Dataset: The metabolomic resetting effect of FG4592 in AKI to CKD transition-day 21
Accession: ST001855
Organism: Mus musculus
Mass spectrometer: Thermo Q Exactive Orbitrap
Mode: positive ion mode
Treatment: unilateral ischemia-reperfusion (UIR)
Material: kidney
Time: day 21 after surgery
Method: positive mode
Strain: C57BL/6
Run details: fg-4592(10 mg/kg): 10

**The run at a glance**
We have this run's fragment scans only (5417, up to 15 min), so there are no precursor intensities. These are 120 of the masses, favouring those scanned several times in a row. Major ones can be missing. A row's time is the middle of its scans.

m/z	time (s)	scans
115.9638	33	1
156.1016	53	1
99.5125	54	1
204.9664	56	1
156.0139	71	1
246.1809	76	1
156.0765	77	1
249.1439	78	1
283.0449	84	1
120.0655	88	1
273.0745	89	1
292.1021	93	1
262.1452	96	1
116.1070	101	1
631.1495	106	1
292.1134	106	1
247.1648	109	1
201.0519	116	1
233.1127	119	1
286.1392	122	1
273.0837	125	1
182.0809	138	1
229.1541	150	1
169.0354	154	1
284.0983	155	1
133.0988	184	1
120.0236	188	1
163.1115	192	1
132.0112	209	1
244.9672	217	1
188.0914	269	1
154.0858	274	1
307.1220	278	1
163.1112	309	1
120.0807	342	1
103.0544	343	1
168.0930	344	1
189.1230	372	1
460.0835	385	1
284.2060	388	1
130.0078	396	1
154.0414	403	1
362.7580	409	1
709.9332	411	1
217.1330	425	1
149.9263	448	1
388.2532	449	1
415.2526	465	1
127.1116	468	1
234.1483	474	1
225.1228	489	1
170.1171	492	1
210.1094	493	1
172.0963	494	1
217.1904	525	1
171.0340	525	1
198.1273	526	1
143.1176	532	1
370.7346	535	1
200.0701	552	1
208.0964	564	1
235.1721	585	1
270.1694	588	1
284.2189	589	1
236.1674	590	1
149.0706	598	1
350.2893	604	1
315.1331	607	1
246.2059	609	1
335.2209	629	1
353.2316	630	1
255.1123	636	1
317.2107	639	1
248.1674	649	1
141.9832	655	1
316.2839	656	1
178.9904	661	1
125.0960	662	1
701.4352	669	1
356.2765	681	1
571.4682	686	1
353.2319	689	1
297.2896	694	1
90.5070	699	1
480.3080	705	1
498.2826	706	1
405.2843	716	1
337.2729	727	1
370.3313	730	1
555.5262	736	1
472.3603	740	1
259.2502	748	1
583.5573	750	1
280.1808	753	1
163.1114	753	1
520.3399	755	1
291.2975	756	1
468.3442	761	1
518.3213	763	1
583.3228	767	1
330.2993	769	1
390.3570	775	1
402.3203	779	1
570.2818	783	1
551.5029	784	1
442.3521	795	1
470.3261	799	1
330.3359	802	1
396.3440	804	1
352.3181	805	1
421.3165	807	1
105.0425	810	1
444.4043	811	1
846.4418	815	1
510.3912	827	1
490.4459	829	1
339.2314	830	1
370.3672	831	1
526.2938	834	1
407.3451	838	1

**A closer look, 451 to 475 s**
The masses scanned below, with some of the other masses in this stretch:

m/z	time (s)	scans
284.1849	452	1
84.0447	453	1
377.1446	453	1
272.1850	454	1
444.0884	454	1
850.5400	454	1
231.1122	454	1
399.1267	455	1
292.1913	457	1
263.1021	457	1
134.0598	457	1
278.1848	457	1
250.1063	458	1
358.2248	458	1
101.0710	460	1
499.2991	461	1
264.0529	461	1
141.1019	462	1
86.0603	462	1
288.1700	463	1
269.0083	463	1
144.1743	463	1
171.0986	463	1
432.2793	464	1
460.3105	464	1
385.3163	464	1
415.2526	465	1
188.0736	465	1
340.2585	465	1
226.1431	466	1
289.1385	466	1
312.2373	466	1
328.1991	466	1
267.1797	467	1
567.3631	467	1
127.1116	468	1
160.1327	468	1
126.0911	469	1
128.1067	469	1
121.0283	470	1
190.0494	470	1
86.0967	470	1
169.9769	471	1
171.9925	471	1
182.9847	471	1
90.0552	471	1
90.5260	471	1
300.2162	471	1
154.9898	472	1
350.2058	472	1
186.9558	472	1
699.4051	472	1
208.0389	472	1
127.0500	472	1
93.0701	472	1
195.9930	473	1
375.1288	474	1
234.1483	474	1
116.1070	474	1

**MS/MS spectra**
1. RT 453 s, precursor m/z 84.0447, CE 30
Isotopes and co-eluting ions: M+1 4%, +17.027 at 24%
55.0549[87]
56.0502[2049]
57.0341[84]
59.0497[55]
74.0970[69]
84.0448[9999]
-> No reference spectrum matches. Formula candidates: C4H6NO+, score 0.31. Precursor loses CO to 56.0502. Low-mass fragments fit 56.0502 C3H6N+.

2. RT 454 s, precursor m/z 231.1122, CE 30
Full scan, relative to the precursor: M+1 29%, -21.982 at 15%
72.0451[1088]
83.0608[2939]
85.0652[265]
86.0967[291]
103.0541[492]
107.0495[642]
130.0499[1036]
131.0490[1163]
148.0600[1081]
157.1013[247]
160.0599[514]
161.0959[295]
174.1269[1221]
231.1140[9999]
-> Tentative composition C13H15N2O2+.
Fragment ions: 231.1140: C13H15N2O2+ precursor | 161.0959: C11H13O+ (C2H2N2O lost) | 157.1013: C12H13+ (CH2N2O2 lost) | 131.0490: C9H7O+ | 107.0495: C7H7O+ | 103.0541: C8H7+ | 83.0608: C4H7N2+ | 72.0451: C3H6NO+

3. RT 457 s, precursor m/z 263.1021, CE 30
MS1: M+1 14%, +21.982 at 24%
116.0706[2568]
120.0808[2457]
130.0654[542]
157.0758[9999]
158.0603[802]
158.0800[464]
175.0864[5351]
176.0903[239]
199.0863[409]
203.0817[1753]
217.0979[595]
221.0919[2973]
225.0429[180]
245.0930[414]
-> The ion is C13H15N2O4+.
Fragment ions: 245.0930: C13H13N2O3+ (H2O lost) | 221.0919: C11H13N2O3+ (C2H2O lost) | 217.0979: C12H13N2O2+ (CH2O2 lost) | 203.0817: C11H11N2O2+ (C2H4O2 lost) | 199.0863: C12H11N2O+ (CH2O2 + H2O lost) | 175.0864: C10H11N2O+ (C3H4O3 lost) | 158.0603: C10H8NO+ | 157.0758: C10H9N2+ | 130.0654: C9H8N+ | 120.0808: C8H10N+ | 116.0706: C5H10NO2+

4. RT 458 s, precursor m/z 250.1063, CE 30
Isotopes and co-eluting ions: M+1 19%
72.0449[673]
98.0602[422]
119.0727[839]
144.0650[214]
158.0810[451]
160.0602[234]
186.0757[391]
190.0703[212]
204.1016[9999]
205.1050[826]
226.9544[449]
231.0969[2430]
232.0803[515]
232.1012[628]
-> Tentative composition C13H16NO4+.
Fragment ions: 204.1016: C12H14NO2+ (CH2O2 lost) | 158.0810: C7H12NO3+ (C6H4O lost) | 98.0602: C5H8NO+ | 72.0449: C3H6NO+

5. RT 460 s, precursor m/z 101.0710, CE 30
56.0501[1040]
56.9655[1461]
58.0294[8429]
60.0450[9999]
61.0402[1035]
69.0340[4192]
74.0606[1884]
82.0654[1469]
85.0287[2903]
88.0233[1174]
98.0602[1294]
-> The ion is C4H9N2O+.
Fragment ions: 74.0606: C3H8NO+ (HCN lost) | 60.0450: C2H6NO+ (C2H3N lost) | 58.0294: C2H4NO+ (C2H5N lost) | 56.0501: C3H6N+ (CH3NO lost)

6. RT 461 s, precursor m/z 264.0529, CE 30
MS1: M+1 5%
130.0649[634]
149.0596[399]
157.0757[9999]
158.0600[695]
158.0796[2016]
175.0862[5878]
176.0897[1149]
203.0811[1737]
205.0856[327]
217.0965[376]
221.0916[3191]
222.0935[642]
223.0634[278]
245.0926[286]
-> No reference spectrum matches. Formula: undetermined. Low-mass fragments fit 157.0757 C10H9N2+, 130.0649 C9H8N+.

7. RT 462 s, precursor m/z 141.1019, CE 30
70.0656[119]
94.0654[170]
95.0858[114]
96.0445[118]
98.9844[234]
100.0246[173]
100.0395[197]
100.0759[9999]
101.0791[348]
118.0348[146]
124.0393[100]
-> The ion is C7H13N2O+.
Fragment ions: 100.0759: C5H10NO+ (C2H3N lost)

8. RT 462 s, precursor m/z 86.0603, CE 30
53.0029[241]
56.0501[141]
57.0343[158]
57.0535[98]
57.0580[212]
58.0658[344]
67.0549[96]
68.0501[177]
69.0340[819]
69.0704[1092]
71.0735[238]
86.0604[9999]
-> Ion C4H8NO+, likely [M+H]+ of C4H7NO; structure open. The spectrum may be mixed.
Candidates, with the chance of each: 2-Pyrrolidinone, OC1=NCCC1 as [M+H]+ (0.12) | gamma-Aminobutyric acid, NCCCC(=O)O as [M+H-H2O]+ (0.04) | other (0.84)
Fragment ions: 86.0604: C4H8NO+ precursor | 69.0340: C4H5O+ (NH3 lost) | 68.0501: C4H6N+ (H2O lost) | 58.0658: C3H8N+ (CO lost) | 57.0343: C3H5O+ (CH3N lost) | 56.0501: C3H6N+ (CH2O lost)

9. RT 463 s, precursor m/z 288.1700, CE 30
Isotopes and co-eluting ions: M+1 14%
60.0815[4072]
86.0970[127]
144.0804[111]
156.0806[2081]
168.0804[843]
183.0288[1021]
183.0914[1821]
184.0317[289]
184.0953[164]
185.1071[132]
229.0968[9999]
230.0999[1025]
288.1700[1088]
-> Tentative composition C16H22N3O2+.
Candidates for C16H22N3O2 [M]+, with the chance of each: C[N+](C)(C)CC1NC(C(=O)O)Cc2c1[nH]c1ccccc21 (in silico) (0.20) | other (0.80)
Fragment ions: 288.1700: C16H22N3O2+ precursor | 229.0968: C13H13N2O2+ (C3H9N lost) | 183.0914: C12H11N2+ | 168.0804: C12H10N+ | 156.0806: C11H10N+ | 60.0815: C3H10N+

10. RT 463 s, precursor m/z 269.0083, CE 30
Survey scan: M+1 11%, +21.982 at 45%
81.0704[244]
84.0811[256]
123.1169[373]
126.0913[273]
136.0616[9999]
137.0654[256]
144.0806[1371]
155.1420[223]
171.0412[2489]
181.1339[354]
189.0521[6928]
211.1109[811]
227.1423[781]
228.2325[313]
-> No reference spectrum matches. Formula: undetermined. Precursor loses SO3 to 189.0521.

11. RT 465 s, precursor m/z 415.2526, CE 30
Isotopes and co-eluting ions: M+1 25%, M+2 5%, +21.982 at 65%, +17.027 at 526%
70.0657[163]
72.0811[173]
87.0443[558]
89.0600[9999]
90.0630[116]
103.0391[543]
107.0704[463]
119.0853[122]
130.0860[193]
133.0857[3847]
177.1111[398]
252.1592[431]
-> [M+H]+ of C18H38O10: Nonaethylene glycol, OCCOCCOCCOCCOCCOCCOCCOCCOCCO. Likely class: Organooxygen compounds.
Candidates for C18H38O10 [M+H]+, with the chance of each: Nonaethylene glycol, OCCOCCOCCOCCOCCOCCOCCOCCOCCO (0.92) | other (0.08)
Fragment ions: 133.0857: C6H13O3+ | 107.0704: C4H11O3+ | 103.0391: C4H7O3+ | 89.0600: C4H9O2+ | 87.0443: C4H7O2+

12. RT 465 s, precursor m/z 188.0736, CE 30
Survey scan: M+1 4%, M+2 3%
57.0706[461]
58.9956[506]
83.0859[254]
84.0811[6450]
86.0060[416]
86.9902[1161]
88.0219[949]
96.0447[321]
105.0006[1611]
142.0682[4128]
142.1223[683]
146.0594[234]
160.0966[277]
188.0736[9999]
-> The ion is C8H14NO2S+.
Fragment ions: 188.0736: C8H14NO2S+ precursor | 142.0682: C7H12NS+ (CH2O2 lost) | 105.0006: C3H5O2S+ (C5H9N lost) | 96.0447: C5H6NO+ (C3H8OS lost) | 88.0219: C3H6NS+ | 86.9902: C3H3OS+ | 86.0060: C3H4NS+ | 84.0811: C5H10N+ | 58.9956: C2H3S+ | 57.0706: C4H9+

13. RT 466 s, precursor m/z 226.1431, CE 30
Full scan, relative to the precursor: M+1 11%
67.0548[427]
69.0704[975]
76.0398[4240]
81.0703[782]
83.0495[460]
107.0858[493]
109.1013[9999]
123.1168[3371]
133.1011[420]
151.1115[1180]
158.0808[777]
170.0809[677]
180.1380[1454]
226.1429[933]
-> The ion is C12H20NO3+. Likely class: Carboxylic acids and derivatives.
Fragment ions: 226.1429: C12H20NO3+ precursor | 180.1380: C11H18NO+ (CH2O2 lost) | 170.0809: C8H12NO3+ (C4H8 lost) | 158.0808: C7H12NO3+ (C5H8 lost) | 151.1115: C10H15O+ (C2H5NO2 lost) | 133.1011: C10H13+ (C2H7NO3 lost) | 123.1168: C9H15+ | 109.1013: C8H13+ | 107.0858: C8H11+ | 83.0495: C5H7O+ | 81.0703: C6H9+ | 76.0398: C2H6NO2+ | 69.0704: C5H9+ | 67.0548: C5H7+

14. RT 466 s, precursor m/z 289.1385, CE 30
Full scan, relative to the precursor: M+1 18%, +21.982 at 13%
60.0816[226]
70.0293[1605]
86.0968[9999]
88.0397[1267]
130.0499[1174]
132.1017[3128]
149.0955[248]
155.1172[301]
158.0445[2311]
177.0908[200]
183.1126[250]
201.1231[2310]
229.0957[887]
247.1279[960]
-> Ion C12H21N2O6+, likely [M+H]+ of C12H20N2O6; structure open. Likely class: Carboxylic acids and derivatives.
Fragment ions: 201.1231: C9H17N2O3+ (C3H4O3 lost) | 158.0445: C6H8NO4+ | 132.1017: C6H14NO2+ | 130.0499: C5H8NO3+ | 88.0397: C3H6NO2+ | 86.0968: C5H12N+ | 70.0293: C3H4NO+

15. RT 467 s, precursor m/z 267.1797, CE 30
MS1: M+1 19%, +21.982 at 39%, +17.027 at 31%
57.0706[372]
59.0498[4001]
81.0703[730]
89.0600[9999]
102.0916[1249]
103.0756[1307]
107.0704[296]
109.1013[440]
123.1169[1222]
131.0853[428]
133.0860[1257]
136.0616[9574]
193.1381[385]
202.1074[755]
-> Ion C12H27O6+, likely [M+H]+ of C12H26O6; structure open. Likely class: Organooxygen compounds.
Fragment ions: 133.0860: C6H13O3+ | 131.0853: C10H11+ | 123.1169: C9H15+ | 109.1013: C8H13+ | 103.0756: C5H11O2+ | 89.0600: C4H9O2+ | 81.0703: C6H9+ | 59.0498: C3H7O+

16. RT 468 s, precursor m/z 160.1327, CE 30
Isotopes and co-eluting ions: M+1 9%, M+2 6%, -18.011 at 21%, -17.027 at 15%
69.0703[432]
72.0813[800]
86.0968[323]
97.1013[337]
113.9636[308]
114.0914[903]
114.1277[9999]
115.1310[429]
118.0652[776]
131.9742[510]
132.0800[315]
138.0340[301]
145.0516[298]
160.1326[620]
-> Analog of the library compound (CCC=CCCCNC(C(=O)O)C(C)C); mass difference -54.0470, -C4H6. Formula C8H17NO2, [M+H]+. Treat the relationship as a lead only.
Fragment ions: 160.1326: C8H18NO2+ precursor | 114.1277: C7H16N+ (CH2O2 lost) | 114.0914: C6H12NO+ (C2H6O lost) | 97.1013: C7H13+ (CH5NO2 lost) | 86.0968: C5H12N+ (C3H6O2 lost) | 72.0813: C4H10N+ (C4H8O2 lost) | 69.0703: C5H9+ (C3H9NO2 lost)

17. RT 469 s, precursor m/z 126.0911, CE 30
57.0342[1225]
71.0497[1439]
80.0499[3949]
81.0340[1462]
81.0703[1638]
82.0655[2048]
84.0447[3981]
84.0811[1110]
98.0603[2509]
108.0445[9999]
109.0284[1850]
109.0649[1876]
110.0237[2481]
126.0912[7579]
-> Ion C7H12NO+, likely [M+H]+ of C7H11NO; structure open. The spectrum may be mixed.
Fragment ions: 126.0912: C7H12NO+ precursor | 109.0649: C7H9O+ (NH3 lost) | 98.0603: C5H8NO+ (C2H4 lost) | 84.0811: C5H10N+ (C2H2O lost) | 84.0447: C4H6NO+ (C3H6 lost) | 82.0655: C5H8N+ (C2H4O lost) | 81.0703: C6H9+ (CH3NO lost) | 81.0340: C5H5O+ (C2H7N lost) | 80.0499: C5H6N+ (C2H6O lost) | 71.0497: C4H7O+ (C3H5N lost) | 57.0342: C3H5O+ (C4H7N lost)

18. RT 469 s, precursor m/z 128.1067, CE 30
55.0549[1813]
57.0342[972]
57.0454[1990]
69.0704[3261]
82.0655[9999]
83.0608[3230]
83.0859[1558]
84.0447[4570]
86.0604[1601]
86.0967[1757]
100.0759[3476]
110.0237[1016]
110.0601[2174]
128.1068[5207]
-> Ion C7H14NO+, likely [M+H]+ of C7H13NO; structure open. The spectrum may be mixed.
Fragment ions: 128.1068: C7H14NO+ precursor | 100.0759: C5H10NO+ (C2H4 lost) | 86.0967: C5H12N+ (C2H2O lost) | 86.0604: C4H8NO+ (C3H6 lost) | 84.0447: C4H6NO+ (C3H8 lost) | 83.0859: C6H11+ (CH3NO lost) | 82.0655: C5H8N+ (C2H6O lost) | 69.0704: C5H9+ (C2H5NO lost) | 57.0342: C3H5O+ (C4H9N lost) | 55.0549: C4H7+ (C3H7NO lost)

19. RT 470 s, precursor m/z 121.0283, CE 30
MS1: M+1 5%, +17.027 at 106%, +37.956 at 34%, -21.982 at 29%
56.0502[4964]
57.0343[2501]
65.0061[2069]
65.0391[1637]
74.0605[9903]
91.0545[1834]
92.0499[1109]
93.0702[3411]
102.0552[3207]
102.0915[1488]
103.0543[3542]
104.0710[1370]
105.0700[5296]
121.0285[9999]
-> Tentative composition C7H5O2+. This spectrum alone may not be enough to confirm it.

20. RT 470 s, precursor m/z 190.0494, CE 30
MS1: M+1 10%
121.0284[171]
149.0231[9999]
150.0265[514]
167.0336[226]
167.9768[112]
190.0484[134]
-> Tentative composition C10H8NO3+.
Fragment ions: 190.0484: C10H8NO3+ precursor | 149.0231: C8H5O3+ (C2H3N lost)

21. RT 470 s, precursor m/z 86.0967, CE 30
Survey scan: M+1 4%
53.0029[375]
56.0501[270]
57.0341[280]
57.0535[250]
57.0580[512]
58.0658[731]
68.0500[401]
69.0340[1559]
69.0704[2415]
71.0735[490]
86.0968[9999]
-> Ion C5H12N+, likely [M+H]+ of C5H11N; structure open.
Candidates for C5H11N [M+H]+, with the chance of each: pentan-2-imine, CCCC(C)=N (0.07) | Piperidine, C1CCNCC1 (0.07) | other (0.86)
Fragment ions: 86.0968: C5H12N+ precursor | 69.0704: C5H9+ (NH3 lost) | 58.0658: C3H8N+ (C2H4 lost) | 56.0501: C3H6N+ (C2H6 lost)

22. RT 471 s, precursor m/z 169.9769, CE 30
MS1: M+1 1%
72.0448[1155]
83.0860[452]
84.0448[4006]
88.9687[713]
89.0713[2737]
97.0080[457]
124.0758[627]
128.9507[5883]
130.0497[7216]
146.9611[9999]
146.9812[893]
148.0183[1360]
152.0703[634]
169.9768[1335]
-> Probably not a sample metabolite as such: iron adduct ion, FeC4H6N2O2+.

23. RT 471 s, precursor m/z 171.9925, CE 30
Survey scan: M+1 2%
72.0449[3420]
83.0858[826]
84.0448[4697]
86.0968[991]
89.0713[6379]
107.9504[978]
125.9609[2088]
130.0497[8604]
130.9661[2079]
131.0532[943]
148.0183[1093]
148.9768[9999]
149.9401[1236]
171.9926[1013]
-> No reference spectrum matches. Formula: undetermined.

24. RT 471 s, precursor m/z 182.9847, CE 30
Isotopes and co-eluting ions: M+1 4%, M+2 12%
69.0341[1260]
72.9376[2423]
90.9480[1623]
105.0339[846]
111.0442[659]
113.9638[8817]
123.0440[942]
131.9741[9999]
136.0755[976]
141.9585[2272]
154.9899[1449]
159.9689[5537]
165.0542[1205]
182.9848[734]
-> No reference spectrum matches. Formula: undetermined. Precursor loses CO to 154.9899.

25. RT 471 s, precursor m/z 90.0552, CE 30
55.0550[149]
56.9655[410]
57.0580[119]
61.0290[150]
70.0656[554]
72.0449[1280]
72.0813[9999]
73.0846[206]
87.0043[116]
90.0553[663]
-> The ion is C3H8NO2+. Much of the strong signal is not assigned to this ion. The spectrum may be mixed.

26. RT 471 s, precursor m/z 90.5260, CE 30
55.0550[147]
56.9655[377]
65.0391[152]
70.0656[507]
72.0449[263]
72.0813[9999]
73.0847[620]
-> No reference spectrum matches. Formula: undetermined. The spectrum may be mixed.

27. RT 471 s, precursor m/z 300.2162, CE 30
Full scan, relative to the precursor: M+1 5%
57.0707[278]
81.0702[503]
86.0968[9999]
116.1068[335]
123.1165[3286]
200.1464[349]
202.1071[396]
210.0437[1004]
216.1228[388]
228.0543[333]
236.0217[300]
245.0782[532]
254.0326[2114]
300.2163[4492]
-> Ion C16H30NO4+, likely [M+H]+ of C16H29NO4; structure open.
Candidates for C16H29NO4 [M+H]+, with the chance of each: CCN1C(C)(C)CC(OC(=O)CCC(=O)OC)CC1(C)C (0.31) | CCN1C(C)(C)CC(OC(=O)CCCC(=O)O)CC1(C)C (in silico) (0.10) | other (0.59)
Fragment ions: 300.2163: C16H30NO4+ precursor | 123.1165: C9H15+ | 86.0968: C5H12N+ | 81.0702: C6H9+

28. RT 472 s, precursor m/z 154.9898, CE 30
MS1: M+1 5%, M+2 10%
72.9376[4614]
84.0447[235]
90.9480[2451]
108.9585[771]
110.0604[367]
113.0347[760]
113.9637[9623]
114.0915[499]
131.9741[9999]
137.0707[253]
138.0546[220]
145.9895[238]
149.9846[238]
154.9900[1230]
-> Likely inorganic or metal-containing ion.

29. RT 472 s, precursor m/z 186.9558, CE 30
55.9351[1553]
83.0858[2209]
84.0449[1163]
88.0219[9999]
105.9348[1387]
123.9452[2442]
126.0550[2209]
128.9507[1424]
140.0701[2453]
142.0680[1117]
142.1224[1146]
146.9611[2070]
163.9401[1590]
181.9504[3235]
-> Probably not a sample metabolite as such: iron adduct ion, FeC4H5NO4+. The spectrum may be mixed.

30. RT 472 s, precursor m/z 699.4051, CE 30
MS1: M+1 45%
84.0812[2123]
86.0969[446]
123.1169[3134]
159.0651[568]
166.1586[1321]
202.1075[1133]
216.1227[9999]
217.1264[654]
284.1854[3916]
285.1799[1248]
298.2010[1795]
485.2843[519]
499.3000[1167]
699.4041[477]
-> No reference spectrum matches. Formula: undetermined. Low-mass fragments fit 123.1169 C9H15+, 84.0812 C5H10N+.

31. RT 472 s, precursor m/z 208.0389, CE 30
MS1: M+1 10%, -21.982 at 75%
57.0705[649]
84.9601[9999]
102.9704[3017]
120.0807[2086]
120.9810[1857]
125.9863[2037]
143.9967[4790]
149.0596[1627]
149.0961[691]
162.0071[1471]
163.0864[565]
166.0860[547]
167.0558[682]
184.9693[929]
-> Probably not a sample metabolite as such: calcium adduct ion, CaC7H10N3O2+.

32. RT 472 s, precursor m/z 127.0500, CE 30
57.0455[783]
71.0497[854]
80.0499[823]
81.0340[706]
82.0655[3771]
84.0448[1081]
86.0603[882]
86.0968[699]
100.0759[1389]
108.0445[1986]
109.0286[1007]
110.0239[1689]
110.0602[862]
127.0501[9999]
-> Ion C5H7N2O2+, likely [M+H]+ of C5H6N2O2; structure open. The spectrum may be mixed.

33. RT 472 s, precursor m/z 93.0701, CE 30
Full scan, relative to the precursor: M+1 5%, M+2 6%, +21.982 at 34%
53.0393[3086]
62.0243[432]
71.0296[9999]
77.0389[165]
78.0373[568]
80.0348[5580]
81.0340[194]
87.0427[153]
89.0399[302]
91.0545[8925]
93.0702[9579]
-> Tentative composition C7H9+. May be an in-source fragment.

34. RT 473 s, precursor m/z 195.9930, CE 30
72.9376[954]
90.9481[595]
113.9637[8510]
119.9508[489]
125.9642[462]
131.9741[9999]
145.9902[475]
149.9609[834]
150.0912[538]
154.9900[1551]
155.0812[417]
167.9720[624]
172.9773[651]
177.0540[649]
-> Likely inorganic or metal-containing ion. The spectrum may be mixed.

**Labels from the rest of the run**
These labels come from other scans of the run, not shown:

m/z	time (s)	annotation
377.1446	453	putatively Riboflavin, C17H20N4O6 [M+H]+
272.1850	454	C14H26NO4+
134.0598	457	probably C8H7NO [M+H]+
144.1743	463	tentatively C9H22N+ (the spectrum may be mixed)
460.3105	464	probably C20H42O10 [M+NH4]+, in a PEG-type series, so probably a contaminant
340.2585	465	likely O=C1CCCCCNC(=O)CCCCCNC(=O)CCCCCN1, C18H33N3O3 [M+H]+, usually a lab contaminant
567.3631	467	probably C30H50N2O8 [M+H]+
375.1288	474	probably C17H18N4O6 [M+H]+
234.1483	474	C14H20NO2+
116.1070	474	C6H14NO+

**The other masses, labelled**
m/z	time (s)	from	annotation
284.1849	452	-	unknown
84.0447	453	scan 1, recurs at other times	unknown (perhaps background, or a peak's tail)
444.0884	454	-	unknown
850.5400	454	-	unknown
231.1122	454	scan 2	tentatively C13H15N2O2+
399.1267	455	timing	probably [M+Na]+ of the molecule that gives 377.1446 (putatively Riboflavin)
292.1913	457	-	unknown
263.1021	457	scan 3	C13H15N2O4+
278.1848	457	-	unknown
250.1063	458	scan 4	tentatively C13H16NO4+
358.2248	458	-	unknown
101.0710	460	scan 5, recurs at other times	C4H9N2O+ (perhaps background, or a peak's tail)
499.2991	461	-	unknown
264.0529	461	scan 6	unknown
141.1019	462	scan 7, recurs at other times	C7H13N2O+ (perhaps background, or a peak's tail)
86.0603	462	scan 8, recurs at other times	probably C4H7NO [M+H]+ (the spectrum may be mixed) (perhaps background, or a peak's tail)
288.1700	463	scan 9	tentatively C16H22N3O2+
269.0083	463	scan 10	unknown
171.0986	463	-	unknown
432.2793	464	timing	probably [M+NH4]+ of the molecule that gives 415.2526 (Nonaethylene glycol), usually a lab contaminant
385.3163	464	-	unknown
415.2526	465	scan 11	Nonaethylene glycol, C18H38O10 [M+H]+, usually a lab contaminant
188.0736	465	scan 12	C8H14NO2S+
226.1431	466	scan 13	C12H20NO3+
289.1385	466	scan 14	probably C12H20N2O6 [M+H]+
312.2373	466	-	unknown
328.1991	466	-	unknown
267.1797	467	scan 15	probably C12H26O6 [M+H]+
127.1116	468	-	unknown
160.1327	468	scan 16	probably C8H17NO2 [M+H]+
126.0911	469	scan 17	probably C7H11NO [M+H]+ (the spectrum may be mixed)
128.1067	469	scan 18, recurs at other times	probably C7H13NO [M+H]+ (the spectrum may be mixed) (perhaps background, or a peak's tail)
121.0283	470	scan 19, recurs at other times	tentatively C7H5O2+ (perhaps background, or a peak's tail)
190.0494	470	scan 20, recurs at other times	tentatively C10H8NO3+ (perhaps background, or a peak's tail)
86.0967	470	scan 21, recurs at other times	probably C5H11N [M+H]+ (perhaps background, or a peak's tail)
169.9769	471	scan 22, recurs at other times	probably an iron adduct ion (perhaps background, or a peak's tail)
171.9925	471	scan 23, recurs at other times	unknown (perhaps background, or a peak's tail)
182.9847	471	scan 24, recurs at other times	unknown (perhaps background, or a peak's tail)
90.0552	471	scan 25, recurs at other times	probably C3H8NO2+ (the spectrum may be mixed) (perhaps background, or a peak's tail)
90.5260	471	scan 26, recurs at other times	unknown (perhaps background, or a peak's tail)
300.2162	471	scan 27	probably C16H29NO4 [M+H]+
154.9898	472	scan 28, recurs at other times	probably an inorganic or metal-containing ion (perhaps background, or a peak's tail)
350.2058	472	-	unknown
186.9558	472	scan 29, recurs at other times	probably an iron adduct ion (perhaps background, or a peak's tail)
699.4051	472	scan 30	unknown
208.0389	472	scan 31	probably a calcium adduct ion
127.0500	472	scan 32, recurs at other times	probably C5H6N2O2 [M+H]+ (the spectrum may be mixed) (perhaps background, or a peak's tail)
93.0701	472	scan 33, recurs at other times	tentatively C7H9+ (perhaps background, or a peak's tail)
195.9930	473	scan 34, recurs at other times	probably an inorganic or metal-containing ion (perhaps background, or a peak's tail)

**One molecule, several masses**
- At 453 s, 2 masses probably come from one molecule, putatively Riboflavin (C17H20N4O6): 377.1446 [M+H]+ and 399.1267 [M+Na]+.
- At 465 s, 2 masses probably come from one molecule, Nonaethylene glycol (C18H38O10), usually a lab contaminant: 415.2526 [M+H]+ and 432.2793 [M+NH4]+.